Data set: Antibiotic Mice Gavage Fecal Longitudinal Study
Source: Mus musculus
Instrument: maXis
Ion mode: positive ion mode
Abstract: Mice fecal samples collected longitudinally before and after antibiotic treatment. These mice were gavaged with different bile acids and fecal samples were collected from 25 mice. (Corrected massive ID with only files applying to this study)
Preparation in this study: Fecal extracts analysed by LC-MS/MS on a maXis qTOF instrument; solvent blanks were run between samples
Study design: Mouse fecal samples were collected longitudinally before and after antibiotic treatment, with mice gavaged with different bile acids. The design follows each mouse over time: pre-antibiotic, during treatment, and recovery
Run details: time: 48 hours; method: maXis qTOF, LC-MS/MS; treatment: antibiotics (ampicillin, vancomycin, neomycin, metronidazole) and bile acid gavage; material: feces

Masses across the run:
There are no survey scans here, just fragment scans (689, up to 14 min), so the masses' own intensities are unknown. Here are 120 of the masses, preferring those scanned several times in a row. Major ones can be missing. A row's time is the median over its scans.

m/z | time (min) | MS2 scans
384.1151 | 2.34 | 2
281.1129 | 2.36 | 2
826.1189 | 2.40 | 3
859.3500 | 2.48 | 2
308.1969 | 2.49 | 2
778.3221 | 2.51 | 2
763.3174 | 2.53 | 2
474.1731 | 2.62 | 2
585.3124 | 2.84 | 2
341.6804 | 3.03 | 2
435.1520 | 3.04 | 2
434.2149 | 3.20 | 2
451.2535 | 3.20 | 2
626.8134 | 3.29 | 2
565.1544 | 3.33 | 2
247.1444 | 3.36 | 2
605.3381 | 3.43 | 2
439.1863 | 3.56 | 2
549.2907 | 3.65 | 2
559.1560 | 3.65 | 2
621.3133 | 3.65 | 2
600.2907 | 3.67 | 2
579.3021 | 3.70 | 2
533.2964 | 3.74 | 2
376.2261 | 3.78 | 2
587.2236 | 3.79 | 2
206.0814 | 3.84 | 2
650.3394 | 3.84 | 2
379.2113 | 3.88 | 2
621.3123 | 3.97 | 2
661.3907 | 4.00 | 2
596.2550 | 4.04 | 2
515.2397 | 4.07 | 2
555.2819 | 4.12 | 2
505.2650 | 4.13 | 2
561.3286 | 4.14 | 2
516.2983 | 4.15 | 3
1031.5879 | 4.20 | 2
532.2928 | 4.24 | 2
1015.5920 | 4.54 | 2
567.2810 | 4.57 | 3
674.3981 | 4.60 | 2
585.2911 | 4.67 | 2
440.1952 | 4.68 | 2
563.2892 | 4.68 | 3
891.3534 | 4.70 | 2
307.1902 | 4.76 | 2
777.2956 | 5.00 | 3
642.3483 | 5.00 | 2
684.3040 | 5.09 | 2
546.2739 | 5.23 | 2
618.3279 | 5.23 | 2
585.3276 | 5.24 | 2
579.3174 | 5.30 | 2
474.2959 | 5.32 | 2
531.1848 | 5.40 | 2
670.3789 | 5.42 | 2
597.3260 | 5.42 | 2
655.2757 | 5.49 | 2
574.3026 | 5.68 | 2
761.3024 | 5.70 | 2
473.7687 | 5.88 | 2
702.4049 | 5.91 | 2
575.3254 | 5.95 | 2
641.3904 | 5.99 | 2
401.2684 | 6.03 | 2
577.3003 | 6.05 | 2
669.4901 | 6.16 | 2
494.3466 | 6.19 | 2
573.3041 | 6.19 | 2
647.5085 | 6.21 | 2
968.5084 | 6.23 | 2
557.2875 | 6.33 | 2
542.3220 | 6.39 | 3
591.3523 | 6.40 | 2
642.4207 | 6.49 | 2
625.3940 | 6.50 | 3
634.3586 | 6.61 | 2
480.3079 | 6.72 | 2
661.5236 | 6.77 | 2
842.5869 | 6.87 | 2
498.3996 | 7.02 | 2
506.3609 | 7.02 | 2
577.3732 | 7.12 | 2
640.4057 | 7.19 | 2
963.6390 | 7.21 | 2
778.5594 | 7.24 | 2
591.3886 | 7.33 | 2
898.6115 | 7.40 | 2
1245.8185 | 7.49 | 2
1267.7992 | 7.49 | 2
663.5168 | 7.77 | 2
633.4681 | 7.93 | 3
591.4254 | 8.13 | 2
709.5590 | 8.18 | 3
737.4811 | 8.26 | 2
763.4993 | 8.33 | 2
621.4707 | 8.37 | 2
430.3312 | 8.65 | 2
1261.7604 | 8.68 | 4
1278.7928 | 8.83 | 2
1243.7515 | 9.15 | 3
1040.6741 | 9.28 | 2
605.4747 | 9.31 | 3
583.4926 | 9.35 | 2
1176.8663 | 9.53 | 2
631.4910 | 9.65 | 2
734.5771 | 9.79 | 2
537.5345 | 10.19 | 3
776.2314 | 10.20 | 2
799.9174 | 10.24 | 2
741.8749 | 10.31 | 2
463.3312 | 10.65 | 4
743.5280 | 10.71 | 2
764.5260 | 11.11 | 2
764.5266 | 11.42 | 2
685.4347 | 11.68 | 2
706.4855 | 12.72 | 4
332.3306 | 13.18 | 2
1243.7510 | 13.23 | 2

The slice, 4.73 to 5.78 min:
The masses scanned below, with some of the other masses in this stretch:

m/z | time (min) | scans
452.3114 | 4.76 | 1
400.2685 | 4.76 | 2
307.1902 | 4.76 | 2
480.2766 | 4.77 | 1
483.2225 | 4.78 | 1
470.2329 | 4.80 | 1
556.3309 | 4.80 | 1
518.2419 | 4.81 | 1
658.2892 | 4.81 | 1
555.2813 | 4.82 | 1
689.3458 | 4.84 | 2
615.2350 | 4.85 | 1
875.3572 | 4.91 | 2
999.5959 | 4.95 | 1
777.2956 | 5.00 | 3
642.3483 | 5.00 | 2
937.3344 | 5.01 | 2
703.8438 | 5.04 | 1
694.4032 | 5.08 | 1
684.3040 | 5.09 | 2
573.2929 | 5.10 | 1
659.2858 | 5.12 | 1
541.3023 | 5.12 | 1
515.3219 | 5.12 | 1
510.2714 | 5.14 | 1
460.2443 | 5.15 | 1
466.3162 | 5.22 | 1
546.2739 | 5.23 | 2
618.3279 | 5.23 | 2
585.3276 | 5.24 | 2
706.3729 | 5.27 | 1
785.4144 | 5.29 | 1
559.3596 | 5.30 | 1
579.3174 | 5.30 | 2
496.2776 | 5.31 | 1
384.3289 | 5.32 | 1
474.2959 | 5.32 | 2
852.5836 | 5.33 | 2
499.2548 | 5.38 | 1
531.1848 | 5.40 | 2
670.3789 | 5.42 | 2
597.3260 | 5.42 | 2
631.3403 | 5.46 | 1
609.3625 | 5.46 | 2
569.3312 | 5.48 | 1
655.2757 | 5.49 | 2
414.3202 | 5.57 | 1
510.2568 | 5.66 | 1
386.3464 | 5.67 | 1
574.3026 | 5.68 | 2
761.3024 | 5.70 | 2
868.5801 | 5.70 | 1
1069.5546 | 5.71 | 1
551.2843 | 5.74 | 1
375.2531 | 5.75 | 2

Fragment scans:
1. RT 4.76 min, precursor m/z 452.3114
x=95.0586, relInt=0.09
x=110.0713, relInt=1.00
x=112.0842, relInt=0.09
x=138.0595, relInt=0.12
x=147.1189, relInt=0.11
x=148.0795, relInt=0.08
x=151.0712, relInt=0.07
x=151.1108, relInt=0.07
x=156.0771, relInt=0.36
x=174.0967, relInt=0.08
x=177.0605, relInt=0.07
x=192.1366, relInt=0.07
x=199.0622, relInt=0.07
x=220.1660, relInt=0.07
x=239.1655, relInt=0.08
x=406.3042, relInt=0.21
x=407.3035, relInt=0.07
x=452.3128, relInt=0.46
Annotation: Ion formula probably C24H42N3O5+. Estimated probability 0.80.
Peak formulas, by exact mass:
  452.3128 C24H42N3O5+ (precursor)
  220.1660 C9H22N3O3+
  156.0771 C6H10N3O2+
  151.1108 C10H15O+
  151.0712 C4H11N2O4+
  110.0713 C5H8N3+
Possible structures for C24H41N3O5 [M+H]+ (probability):
  O=C(O)CCCCCCCCCCCCCCCCC(=O)NC(Cc1cnc[nH]1)C(=O)O (in silico): 0.12
  none of these: 0.88

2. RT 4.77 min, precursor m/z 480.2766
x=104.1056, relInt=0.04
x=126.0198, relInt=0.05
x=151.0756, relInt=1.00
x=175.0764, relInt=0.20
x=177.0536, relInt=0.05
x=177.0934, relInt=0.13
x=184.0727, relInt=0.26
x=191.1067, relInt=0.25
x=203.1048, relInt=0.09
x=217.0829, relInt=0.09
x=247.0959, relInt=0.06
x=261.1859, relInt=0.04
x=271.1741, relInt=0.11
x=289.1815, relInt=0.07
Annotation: Ion formula probably C26H42NO5S+. Estimated probability 0.54.
Peak formulas, by exact mass:
  261.1859 C17H25O2+
  247.0959 C14H15O4+
  191.1067 C12H15O2+
  177.0934 C8H17O2S+
  177.0536 C10H9O3+
  151.0756 C9H11O2+

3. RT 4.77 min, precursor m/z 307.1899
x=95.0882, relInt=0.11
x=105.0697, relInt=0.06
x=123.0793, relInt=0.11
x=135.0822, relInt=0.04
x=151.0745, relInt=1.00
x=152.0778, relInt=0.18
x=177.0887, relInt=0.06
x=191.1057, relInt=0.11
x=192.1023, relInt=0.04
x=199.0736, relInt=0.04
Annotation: Likely formula C18H26O4 ([M+H]+, ion C18H27O4+). This scan alone may not settle the call. Estimated probability 0.74.
Peak formulas, by exact mass:
  191.1057 C12H15O2+ (C6H12O2 lost)
  151.0745 C9H11O2+ (C9H16O2 lost)
  105.0697 C8H9+
Possible structures for C18H26O4 [M+H]+ (probability):
  5'-Carboxy-gamma-chromanol, Cc1c(O)cc2c(c1C)OC(C)(CCCC(C)C(=O)O)CC2: 0.29
  none of these: 0.71

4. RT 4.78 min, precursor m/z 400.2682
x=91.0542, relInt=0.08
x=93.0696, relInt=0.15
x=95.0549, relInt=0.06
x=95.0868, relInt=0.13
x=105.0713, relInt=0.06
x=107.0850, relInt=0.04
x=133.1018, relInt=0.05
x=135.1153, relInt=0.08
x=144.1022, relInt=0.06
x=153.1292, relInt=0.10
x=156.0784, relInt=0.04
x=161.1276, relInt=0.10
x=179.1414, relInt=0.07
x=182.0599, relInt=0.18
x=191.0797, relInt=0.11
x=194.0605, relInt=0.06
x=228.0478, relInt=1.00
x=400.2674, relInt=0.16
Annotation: Ion formula probably C21H38NO6+. Some main peaks are unassigned, so the spectrum may be mixed.

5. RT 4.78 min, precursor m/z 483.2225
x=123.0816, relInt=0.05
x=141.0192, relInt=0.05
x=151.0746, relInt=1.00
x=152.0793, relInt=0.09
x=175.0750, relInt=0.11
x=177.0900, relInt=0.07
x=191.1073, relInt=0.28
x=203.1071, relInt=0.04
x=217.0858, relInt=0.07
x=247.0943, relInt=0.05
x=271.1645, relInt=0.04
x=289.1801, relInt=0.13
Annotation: Likely formula C24H34O10 ([M+H]+, ion C24H35O10+). Estimated probability 0.90.
Peak formulas, by exact mass:
  289.1801 C18H25O3+ (C6H10O7 lost)
  217.0858 C13H13O3+
  203.1071 C13H15O2+
  191.1073 C12H15O2+
  177.0900 C11H13O2+
  175.0750 C11H11O2+
  151.0746 C9H11O2+

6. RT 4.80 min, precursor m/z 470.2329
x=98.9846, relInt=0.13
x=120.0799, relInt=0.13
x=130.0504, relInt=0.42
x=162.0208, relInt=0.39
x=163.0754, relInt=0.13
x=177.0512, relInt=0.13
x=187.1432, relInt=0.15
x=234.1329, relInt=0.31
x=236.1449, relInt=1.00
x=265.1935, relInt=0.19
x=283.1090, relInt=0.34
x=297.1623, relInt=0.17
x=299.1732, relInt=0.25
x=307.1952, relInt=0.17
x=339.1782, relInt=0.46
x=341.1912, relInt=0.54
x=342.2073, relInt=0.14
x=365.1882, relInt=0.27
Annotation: Losses from the precursor: C5H7NO3 to 341.1912. Fragments with one fitting formula: 130.0504 C5H8NO3+.

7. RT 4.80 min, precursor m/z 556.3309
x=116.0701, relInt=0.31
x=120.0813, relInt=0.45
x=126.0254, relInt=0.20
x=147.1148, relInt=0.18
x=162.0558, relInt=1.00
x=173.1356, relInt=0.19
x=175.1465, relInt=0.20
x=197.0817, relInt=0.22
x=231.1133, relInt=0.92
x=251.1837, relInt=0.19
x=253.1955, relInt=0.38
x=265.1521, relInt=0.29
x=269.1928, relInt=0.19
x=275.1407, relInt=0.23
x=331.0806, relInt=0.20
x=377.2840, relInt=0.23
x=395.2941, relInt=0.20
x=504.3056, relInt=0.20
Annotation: Likely formula C29H49NO7S ([M+H]+, ion C29H50NO7S+). Estimated probability 0.77. Class: Steroids and steroid derivatives. This scan alone may not settle the call.
Peak formulas, by exact mass:
  395.2941 C27H39O2+
  377.2840 C27H37O+
  269.1928 C16H29OS+
  253.1955 C19H25+
  251.1837 C16H27S+
  197.0817 C10H13O4+
  173.1356 C10H21S+
  162.0558 C9H8NO2+
  120.0813 C8H10N+
  116.0701 C5H10NO2+

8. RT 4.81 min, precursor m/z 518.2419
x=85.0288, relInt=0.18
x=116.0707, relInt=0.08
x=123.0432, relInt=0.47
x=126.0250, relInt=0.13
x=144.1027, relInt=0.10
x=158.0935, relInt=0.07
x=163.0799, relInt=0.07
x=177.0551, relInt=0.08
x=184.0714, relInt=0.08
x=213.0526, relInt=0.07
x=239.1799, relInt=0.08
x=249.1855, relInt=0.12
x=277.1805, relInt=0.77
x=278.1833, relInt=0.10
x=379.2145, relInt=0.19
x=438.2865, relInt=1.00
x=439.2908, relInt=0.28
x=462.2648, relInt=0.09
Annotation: Likely formula C24H39NO9S ([M+H]+, ion C24H40NO9S+). Estimated probability 0.78.
Peak formulas, by exact mass:
  438.2865 C24H40NO6+ (SO3 lost)
  379.2145 C18H35O6S+ (C6H5NO3 lost)
  277.1805 C17H25O3+
  249.1855 C16H25O2+
  239.1799 C18H23+
  177.0551 C10H9O3+
  144.1027 C7H14NO2+
  123.0432 C7H7O2+
  116.0707 C5H10NO2+
  85.0288 C4H5O2+
Possible structures for C24H39NO9S [M+H]+ (probability):
  C[N+](C)(C)CC(CC(=O)[O-])OC(=O)CCCCCCCCCCc1cc(O)cc(OS(=O)(=O)O)c1 (in silico): 0.22
  none of these: 0.78

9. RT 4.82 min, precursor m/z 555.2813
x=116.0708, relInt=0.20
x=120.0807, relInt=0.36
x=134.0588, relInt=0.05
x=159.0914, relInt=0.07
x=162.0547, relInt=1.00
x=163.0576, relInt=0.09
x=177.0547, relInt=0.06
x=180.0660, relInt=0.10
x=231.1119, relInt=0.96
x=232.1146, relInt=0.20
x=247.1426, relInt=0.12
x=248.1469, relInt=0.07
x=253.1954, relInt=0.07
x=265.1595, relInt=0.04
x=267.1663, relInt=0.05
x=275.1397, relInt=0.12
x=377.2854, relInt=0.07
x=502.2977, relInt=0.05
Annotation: Likely formula C29H38N4O7 ([M+H]+, ion C29H39N4O7+). Estimated probability 0.84.
Peak formulas, by exact mass:
  377.2854 C27H37O+ (C2H2N4O6 lost)
  275.1397 C15H19N2O3+
  267.1663 C9H23N4O5+
  265.1595 C19H21O+
  253.1954 C19H25+
  231.1119 C13H15N2O2+
  180.0660 C9H10NO3+
  177.0547 C10H9O3+
  162.0547 C9H8NO2+
  159.0914 C10H11N2+
  120.0807 C8H10N+
  116.0708 C5H10NO2+
Possible structures for C29H38N4O7 [M+H]+ (probability):
  CC(C)CC(N)C(=O)NC(C(=O)NC(Cc1ccccc1)C(=O)N1CCCC1C(=O)O)C(O)c1ccc(O)cc1 (in silico): 0.14
  CC(C)CC(NC(=O)C(N)C(O)c1ccc(O)cc1)C(=O)NC(Cc1ccccc1)C(=O)N1CCCC1C(=O)O (in silico): 0.03
  none of these: 0.83

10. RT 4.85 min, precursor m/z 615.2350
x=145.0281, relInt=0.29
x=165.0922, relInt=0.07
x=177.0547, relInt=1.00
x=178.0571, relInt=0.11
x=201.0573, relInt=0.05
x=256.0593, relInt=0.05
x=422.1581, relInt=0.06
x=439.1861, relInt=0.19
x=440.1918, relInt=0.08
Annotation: Ion formula probably C34H35N2O9+. Estimated probability 0.66.
Peak formulas, by exact mass:
  439.1861 C24H27N2O6+ (C10H8O3 lost)
  422.1581 C24H24NO6+ (C10H11NO3 lost)
  256.0593 C14H10NO4+
  177.0547 C10H9O3+
  145.0281 C9H5O2+

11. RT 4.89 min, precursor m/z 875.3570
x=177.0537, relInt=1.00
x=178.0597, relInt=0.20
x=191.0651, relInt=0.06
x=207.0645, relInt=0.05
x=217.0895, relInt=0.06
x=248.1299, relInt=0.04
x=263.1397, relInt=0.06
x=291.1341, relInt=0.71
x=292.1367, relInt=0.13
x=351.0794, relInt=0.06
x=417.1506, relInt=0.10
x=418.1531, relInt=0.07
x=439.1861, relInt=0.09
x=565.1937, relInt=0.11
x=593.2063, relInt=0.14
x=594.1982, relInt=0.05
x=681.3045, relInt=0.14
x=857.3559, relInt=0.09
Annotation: Ion formula probably C46H55N2O15+. Estimated probability 0.53.
Peak formulas, by exact mass:
  594.1982 C31H32NO11+
  593.2063 C35H31NO8+•
  439.1861 C24H27N2O6+
  417.1506 C17H25N2O10+
  291.1341 C15H19N2O4+
  263.1397 C14H19N2O3+
  207.0645 C11H11O4+
  177.0537 C10H9O3+

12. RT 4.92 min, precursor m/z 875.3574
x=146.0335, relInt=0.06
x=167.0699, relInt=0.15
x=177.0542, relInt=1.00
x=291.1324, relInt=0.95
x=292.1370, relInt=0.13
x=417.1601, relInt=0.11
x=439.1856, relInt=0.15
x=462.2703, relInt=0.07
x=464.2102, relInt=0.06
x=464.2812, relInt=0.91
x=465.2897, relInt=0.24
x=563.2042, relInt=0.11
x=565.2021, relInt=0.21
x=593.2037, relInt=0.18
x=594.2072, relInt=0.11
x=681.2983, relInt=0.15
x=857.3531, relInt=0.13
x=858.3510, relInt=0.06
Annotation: Ion formula probably C46H55N2O15+. Estimated probability 0.53.
Peak formulas, by exact mass:
  565.2021 C26H33N2O12+
  465.2897 C32H37N2O+
  462.2703 C22H40NO9+
  439.1856 C24H27N2O6+
  177.0542 C10H9O3+
  167.0699 C9H11O3+

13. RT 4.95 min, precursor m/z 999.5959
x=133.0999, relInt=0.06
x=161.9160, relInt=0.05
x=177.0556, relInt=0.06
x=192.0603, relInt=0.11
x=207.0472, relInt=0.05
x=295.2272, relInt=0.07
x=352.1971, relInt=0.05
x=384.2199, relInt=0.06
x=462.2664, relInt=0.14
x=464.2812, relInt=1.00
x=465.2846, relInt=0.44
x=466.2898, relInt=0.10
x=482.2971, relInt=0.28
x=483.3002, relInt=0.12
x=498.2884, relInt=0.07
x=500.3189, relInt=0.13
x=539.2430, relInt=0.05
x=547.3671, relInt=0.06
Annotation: Ion formula probably C52H91N2O12S2+. Estimated probability 0.56.
Peak formulas, by exact mass:
  500.3189 C30H46NO3S+
  462.2664 C26H40NO4S+
  384.2199 C20H34NO4S+
  295.2272 C18H31O3+
  207.0472 C11H11O2S+
  192.0603 C11H12OS+•

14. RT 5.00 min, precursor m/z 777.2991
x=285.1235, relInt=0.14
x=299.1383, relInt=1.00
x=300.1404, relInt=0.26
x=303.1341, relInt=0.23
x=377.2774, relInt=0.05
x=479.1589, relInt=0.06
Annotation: Likely formula C39H44N4O13 ([M+H]+, ion C39H45N4O13+). This scan alone may not settle the call. Estimated probability 0.71.
Peak formulas, by exact mass:
  479.1589 C29H23N2O5+
  303.1341 C16H19N2O4+
  299.1383 C17H19N2O3+
  285.1235 C16H17N2O3+

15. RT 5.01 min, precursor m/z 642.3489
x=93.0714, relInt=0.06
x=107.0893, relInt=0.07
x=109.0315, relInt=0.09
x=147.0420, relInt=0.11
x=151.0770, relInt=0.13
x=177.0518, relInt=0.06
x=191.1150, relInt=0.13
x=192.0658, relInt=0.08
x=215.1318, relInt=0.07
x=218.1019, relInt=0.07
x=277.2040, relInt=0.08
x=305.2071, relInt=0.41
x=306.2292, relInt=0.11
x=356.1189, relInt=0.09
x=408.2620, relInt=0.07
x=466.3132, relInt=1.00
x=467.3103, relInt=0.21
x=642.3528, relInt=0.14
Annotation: Likely formula C32H51NO12 ([M+H]+, ion C32H52NO12+). This scan alone may not settle the call. Estimated probability 0.75.
Peak formulas, by exact mass:
  642.3528 C32H52NO12+ (precursor)
  356.1189 C12H22NO11+
  218.1019 C9H16NO5+
  192.0658 C10H10NO3+
Possible structures for C32H51NO12 [M+H]+ (probability):
  C[N+](C)(C)CC(CC(=O)[O-])OC(=O)CCCCCCCCCCCCc1cc(O)cc(OC2OC(C(=O)O)C(O)C(O)C2O)c1 (in silico): 0.12
  none of these: 0.88

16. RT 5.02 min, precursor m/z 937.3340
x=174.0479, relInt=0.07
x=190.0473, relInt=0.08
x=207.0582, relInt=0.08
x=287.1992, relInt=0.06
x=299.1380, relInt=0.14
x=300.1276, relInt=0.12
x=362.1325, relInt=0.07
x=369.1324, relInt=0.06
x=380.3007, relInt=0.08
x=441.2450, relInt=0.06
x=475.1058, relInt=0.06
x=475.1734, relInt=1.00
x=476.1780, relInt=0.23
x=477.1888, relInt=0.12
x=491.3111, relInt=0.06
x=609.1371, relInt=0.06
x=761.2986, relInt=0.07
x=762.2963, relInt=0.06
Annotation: Tentatively Bilirubin diglucuronide, C=CC1=C(C)C(=Cc2[nH]c(Cc3[nH]c(C=C4NC(=O)C(C)=C4C=C)c(C)c3CCC(=O)OC3OC(C(=O)O)C(O)C(O)C3O)c(CCC(=O)OC3OC(C(=O)O)C(O)C(O)C3O)c2C)NC1=O or a related isomer (C45H52N4O18, [M+H]+). Estimated probability 0.50.
Peak formulas, by exact mass:
  762.2963 C37H48NO16+ (C8H5N3O2 lost)
  491.3111 C27H43N2O6+
  441.2450 C18H37N2O10+
  369.1324 C21H21O6+
  299.1380 C17H19N2O3+
Possible structures for C45H52N4O18 [M+H]+ (probability):
  Bilirubin diglucuronide, C=CC1=C(C)C(=Cc2[nH]c(Cc3[nH]c(C=C4NC(=O)C(C)=C4C=C)c(C)c3CCC(=O)OC3OC(C(=O)O)C(O)C(O)C3O)c(CCC(=O)OC3OC(C(=O)O)C(O)C(O)C3O)c2C)NC1=O: 0.23
  none of these: 0.77

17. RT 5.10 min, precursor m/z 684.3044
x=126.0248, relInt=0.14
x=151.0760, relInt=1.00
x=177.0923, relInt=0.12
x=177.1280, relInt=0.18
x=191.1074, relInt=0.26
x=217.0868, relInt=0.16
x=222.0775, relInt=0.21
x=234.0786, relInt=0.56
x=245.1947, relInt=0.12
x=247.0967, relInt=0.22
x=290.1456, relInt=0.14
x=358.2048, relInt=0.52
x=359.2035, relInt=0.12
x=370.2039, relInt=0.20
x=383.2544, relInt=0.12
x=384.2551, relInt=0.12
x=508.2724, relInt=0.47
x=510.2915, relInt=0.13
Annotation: Losses from the precursor: C6H8O6 to 508.2724. Fragments with one fitting formula: 151.0760 C9H11O2+.

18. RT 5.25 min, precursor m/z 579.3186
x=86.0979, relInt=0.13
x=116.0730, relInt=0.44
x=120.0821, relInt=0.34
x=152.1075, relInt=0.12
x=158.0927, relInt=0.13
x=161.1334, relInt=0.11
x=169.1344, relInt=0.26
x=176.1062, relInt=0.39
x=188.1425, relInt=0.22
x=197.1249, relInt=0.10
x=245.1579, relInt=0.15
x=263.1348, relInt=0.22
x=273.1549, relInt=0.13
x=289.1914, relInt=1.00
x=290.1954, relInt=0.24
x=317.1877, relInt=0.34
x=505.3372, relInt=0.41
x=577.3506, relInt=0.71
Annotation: Likely formula C32H42N4O6 ([M+H]+, ion C32H43N4O6+). This scan alone may not settle the call. Estimated probability 0.70.
Peak formulas, by exact mass:
  317.1877 C21H23N3+•
  289.1914 C17H25N2O2+
  273.1549 C11H21N4O4+
  263.1348 C9H19N4O5+
  197.1249 C5H17N4O4+
  188.1425 C13H18N+
  176.1062 C11H14NO+
  169.1344 C9H17N2O+
  158.0927 C6H12N3O2+
  152.1075 C9H14NO+

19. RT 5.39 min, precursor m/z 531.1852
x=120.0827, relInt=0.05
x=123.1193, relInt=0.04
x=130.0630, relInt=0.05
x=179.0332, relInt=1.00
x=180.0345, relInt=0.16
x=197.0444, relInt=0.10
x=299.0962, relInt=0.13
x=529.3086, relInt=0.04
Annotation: Ion formula probably C27H31O11+. Estimated probability 0.84.
Peak formulas, by exact mass:
  299.0962 C10H19O10+
  197.0444 C9H9O5+
  179.0332 C9H7O4+

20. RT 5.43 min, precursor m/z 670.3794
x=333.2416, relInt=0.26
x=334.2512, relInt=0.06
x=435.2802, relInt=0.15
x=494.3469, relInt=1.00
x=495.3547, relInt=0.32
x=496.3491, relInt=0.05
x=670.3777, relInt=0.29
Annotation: Likely formula C34H55NO12 ([M+H]+, ion C34H56NO12+). Estimated probability 0.88.
Peak formulas, by exact mass:
  670.3777 C34H56NO12+ (precursor)
  494.3469 C28H48NO6+ (C6H8O6 lost)
  333.2416 C21H33O3+
Possible structures for C34H55NO12 [M+H]+ (probability):
  C[N+](C)(C)CC(CC(=O)[O-])OC(=O)CCCCCCCCCCCCCCc1cc(O)cc(OC2OC(C(=O)O)C(O)C(O)C2O)c1 (in silico): 0.22
  none of these: 0.78

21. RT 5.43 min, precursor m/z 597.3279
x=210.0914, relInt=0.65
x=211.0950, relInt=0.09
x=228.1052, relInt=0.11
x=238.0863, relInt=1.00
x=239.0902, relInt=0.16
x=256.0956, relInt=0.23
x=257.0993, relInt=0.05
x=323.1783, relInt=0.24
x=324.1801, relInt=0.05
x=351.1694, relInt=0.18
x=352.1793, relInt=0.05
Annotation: Ion formula probably C32H45N4O7+. Another ion of the same compound would help confirm this. Estimated probability 0.74.
Peak formulas, by exact mass:
  351.1694 C21H23N2O3+
  323.1783 C25H23+
  238.0863 C15H12NO2+
  210.0914 C14H12NO+

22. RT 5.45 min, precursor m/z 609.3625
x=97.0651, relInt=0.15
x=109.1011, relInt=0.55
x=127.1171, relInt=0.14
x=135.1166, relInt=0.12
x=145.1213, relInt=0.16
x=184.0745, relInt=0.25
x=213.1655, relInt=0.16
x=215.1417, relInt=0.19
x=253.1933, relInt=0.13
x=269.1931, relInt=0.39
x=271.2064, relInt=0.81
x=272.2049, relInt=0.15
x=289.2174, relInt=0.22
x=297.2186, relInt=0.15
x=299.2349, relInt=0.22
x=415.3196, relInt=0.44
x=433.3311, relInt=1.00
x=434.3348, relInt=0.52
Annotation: Ion formula probably C33H53O10+. This scan alone may not settle the call.

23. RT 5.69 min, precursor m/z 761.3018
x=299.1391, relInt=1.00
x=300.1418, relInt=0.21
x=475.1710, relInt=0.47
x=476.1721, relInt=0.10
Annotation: Tentatively Bilirubin glucuronide, C=CC1=C(C)C(=Cc2[nH]c(Cc3[nH]c(C=C4NC(=O)C(C)=C4C=C)c(C)c3CCC(=O)O)c(CCC(=O)OC3OC(C(=O)O)C(O)C(O)C3O)c2C)NC1=O or a related isomer (C39H44N4O12, [M+H]+). Estimated probability 0.53. Class: Tetrapyrroles and derivatives.
Peak formulas, by exact mass:
  475.1710 C23H27N2O9+
  299.1391 C17H19N2O3+
Possible structures for C39H44N4O12 [M+H]+ (probability):
  Bilirubin glucuronide, C=CC1=C(C)C(=Cc2[nH]c(Cc3[nH]c(C=C4NC(=O)C(C)=C4C=C)c(C)c3CCC(=O)O)c(CCC(=O)OC3OC(C(=O)O)C(O)C(O)C3O)c2C)NC1=O: 0.23
  mono(glucosyluronic acid)bilirubin, C=CC1=C(C)C(=Cc2[nH]c(Cc3[nH]c(C=C4NC(=O)C(C)=C4C=C)c(C)c3CCC(=O)OC3OC(C(=O)O)C(O)C(O)C3O)c(CCC(=O)O)c2C)NC1=O: 0.21
  C=CC1=C(C)C(=Cc2[nH]c(Cc3[nH]c(C=C4NC(=O)C(C)=C4C=C)c(C)c3CCC(=O)O)c(CCC(=O)OC3C(O)C(O)OC(C(=O)O)C3O)c2C)NC1=O: 0.03
  C=CC1=C(C)C(=Cc2[nH]c(Cc3[nH]c(C=C4NC(=O)C(C)=C4C=C)c(C)c3CCC(=O)O)c(CCC(=O)OC3C(O)OC(C(=O)O)C(O)C3O)c2C)NC1=O: 0.03
  none of these: 0.50

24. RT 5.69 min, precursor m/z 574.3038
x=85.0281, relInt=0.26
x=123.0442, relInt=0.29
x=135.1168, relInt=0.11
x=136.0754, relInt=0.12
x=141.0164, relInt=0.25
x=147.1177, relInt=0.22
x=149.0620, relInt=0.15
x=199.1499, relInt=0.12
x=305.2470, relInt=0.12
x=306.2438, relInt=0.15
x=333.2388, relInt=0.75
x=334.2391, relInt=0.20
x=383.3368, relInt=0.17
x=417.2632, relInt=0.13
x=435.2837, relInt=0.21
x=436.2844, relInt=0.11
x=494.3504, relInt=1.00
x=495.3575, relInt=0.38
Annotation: Ion formula C28H48NO9S+; adduct and structure open. This scan alone may not settle the call.

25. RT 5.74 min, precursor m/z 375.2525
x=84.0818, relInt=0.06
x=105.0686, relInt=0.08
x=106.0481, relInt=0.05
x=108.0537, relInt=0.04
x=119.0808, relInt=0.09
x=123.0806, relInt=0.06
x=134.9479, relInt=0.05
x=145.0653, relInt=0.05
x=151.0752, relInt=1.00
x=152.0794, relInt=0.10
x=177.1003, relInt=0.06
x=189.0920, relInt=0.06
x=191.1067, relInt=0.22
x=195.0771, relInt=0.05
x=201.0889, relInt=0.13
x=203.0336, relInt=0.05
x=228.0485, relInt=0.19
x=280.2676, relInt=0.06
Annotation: Ion formula probably C23H35O4+. Estimated probability 0.89.
Peak formulas, by exact mass:
  191.1067 C12H15O2+ (C11H20O2 lost)
  151.0752 C9H11O2+
  145.0653 C10H9O+
  123.0806 C8H11O+
Possible structures for C23H34O4 [M+H]+ (probability):
  CCC(=O)C(CCC(=CCCc1ccc(OC)c(OC)c1)CC)C(=O)CC: 0.13
  CC(=CCCC1(C)CCc2cc(O)c(C)c(C)c2O1)CCCC(C)C(=O)O: 0.03
  none of these: 0.84

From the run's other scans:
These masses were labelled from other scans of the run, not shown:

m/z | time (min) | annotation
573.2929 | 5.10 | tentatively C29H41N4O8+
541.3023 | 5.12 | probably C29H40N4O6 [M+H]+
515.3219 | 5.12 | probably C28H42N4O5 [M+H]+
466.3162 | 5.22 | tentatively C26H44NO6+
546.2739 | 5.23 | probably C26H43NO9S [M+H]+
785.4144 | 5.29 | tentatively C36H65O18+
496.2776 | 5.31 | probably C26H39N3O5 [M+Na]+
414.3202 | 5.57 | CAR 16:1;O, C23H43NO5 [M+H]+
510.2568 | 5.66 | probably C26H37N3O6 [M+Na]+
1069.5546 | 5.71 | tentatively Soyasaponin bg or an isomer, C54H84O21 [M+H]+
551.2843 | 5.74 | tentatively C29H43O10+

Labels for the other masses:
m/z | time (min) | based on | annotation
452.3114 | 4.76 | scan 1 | tentatively C24H42N3O5+
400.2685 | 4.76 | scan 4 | tentatively C21H38NO6+ (the spectrum may be mixed)
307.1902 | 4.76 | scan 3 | probably C18H26O4 [M+H]+
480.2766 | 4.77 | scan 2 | tentatively C26H42NO5S+
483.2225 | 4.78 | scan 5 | probably C24H34O10 [M+H]+
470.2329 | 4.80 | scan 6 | not assigned
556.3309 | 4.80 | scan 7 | probably C29H49NO7S [M+H]+
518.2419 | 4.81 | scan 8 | probably C24H39NO9S [M+H]+
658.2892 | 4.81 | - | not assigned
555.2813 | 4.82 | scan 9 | probably C29H38N4O7 [M+H]+
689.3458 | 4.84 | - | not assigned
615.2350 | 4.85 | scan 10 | tentatively C34H35N2O9+
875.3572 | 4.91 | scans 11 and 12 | tentatively C46H55N2O15+
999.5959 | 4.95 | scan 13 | tentatively C52H91N2O12S2+
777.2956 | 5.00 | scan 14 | probably C39H44N4O13 [M+H]+
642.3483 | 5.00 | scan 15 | probably C32H51NO12 [M+H]+
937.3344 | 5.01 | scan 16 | tentatively Bilirubin diglucuronide or an isomer, C45H52N4O18 [M+H]+
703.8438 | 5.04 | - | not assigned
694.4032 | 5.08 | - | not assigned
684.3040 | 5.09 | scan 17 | not assigned
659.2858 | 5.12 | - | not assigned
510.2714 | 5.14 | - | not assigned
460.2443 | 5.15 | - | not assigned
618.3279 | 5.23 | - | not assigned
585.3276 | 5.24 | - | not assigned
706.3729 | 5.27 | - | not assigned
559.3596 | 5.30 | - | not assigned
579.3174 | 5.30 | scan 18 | probably C32H42N4O6 [M+H]+
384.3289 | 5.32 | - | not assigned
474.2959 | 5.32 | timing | probably [M+H]+ of the molecule that gives 496.2776 (C26H39N3O5)
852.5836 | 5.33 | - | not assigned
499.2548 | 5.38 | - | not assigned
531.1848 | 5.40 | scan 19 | tentatively C27H31O11+
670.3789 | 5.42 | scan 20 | probably C34H55NO12 [M+H]+
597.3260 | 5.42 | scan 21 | tentatively C32H45N4O7+
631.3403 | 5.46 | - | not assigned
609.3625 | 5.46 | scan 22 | tentatively C33H53O10+
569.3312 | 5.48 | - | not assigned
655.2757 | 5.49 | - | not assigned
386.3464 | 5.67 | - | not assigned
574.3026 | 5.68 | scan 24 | probably C28H48NO9S+
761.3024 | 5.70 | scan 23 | tentatively Bilirubin glucuronide or an isomer, C39H44N4O12 [M+H]+
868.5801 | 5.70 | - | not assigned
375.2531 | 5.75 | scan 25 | tentatively C23H35O4+

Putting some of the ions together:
- At 5.31 min, 2 masses probably come from one molecule, C26H39N3O5: 496.2776 [M+Na]+ and 474.2959 [M+H]+.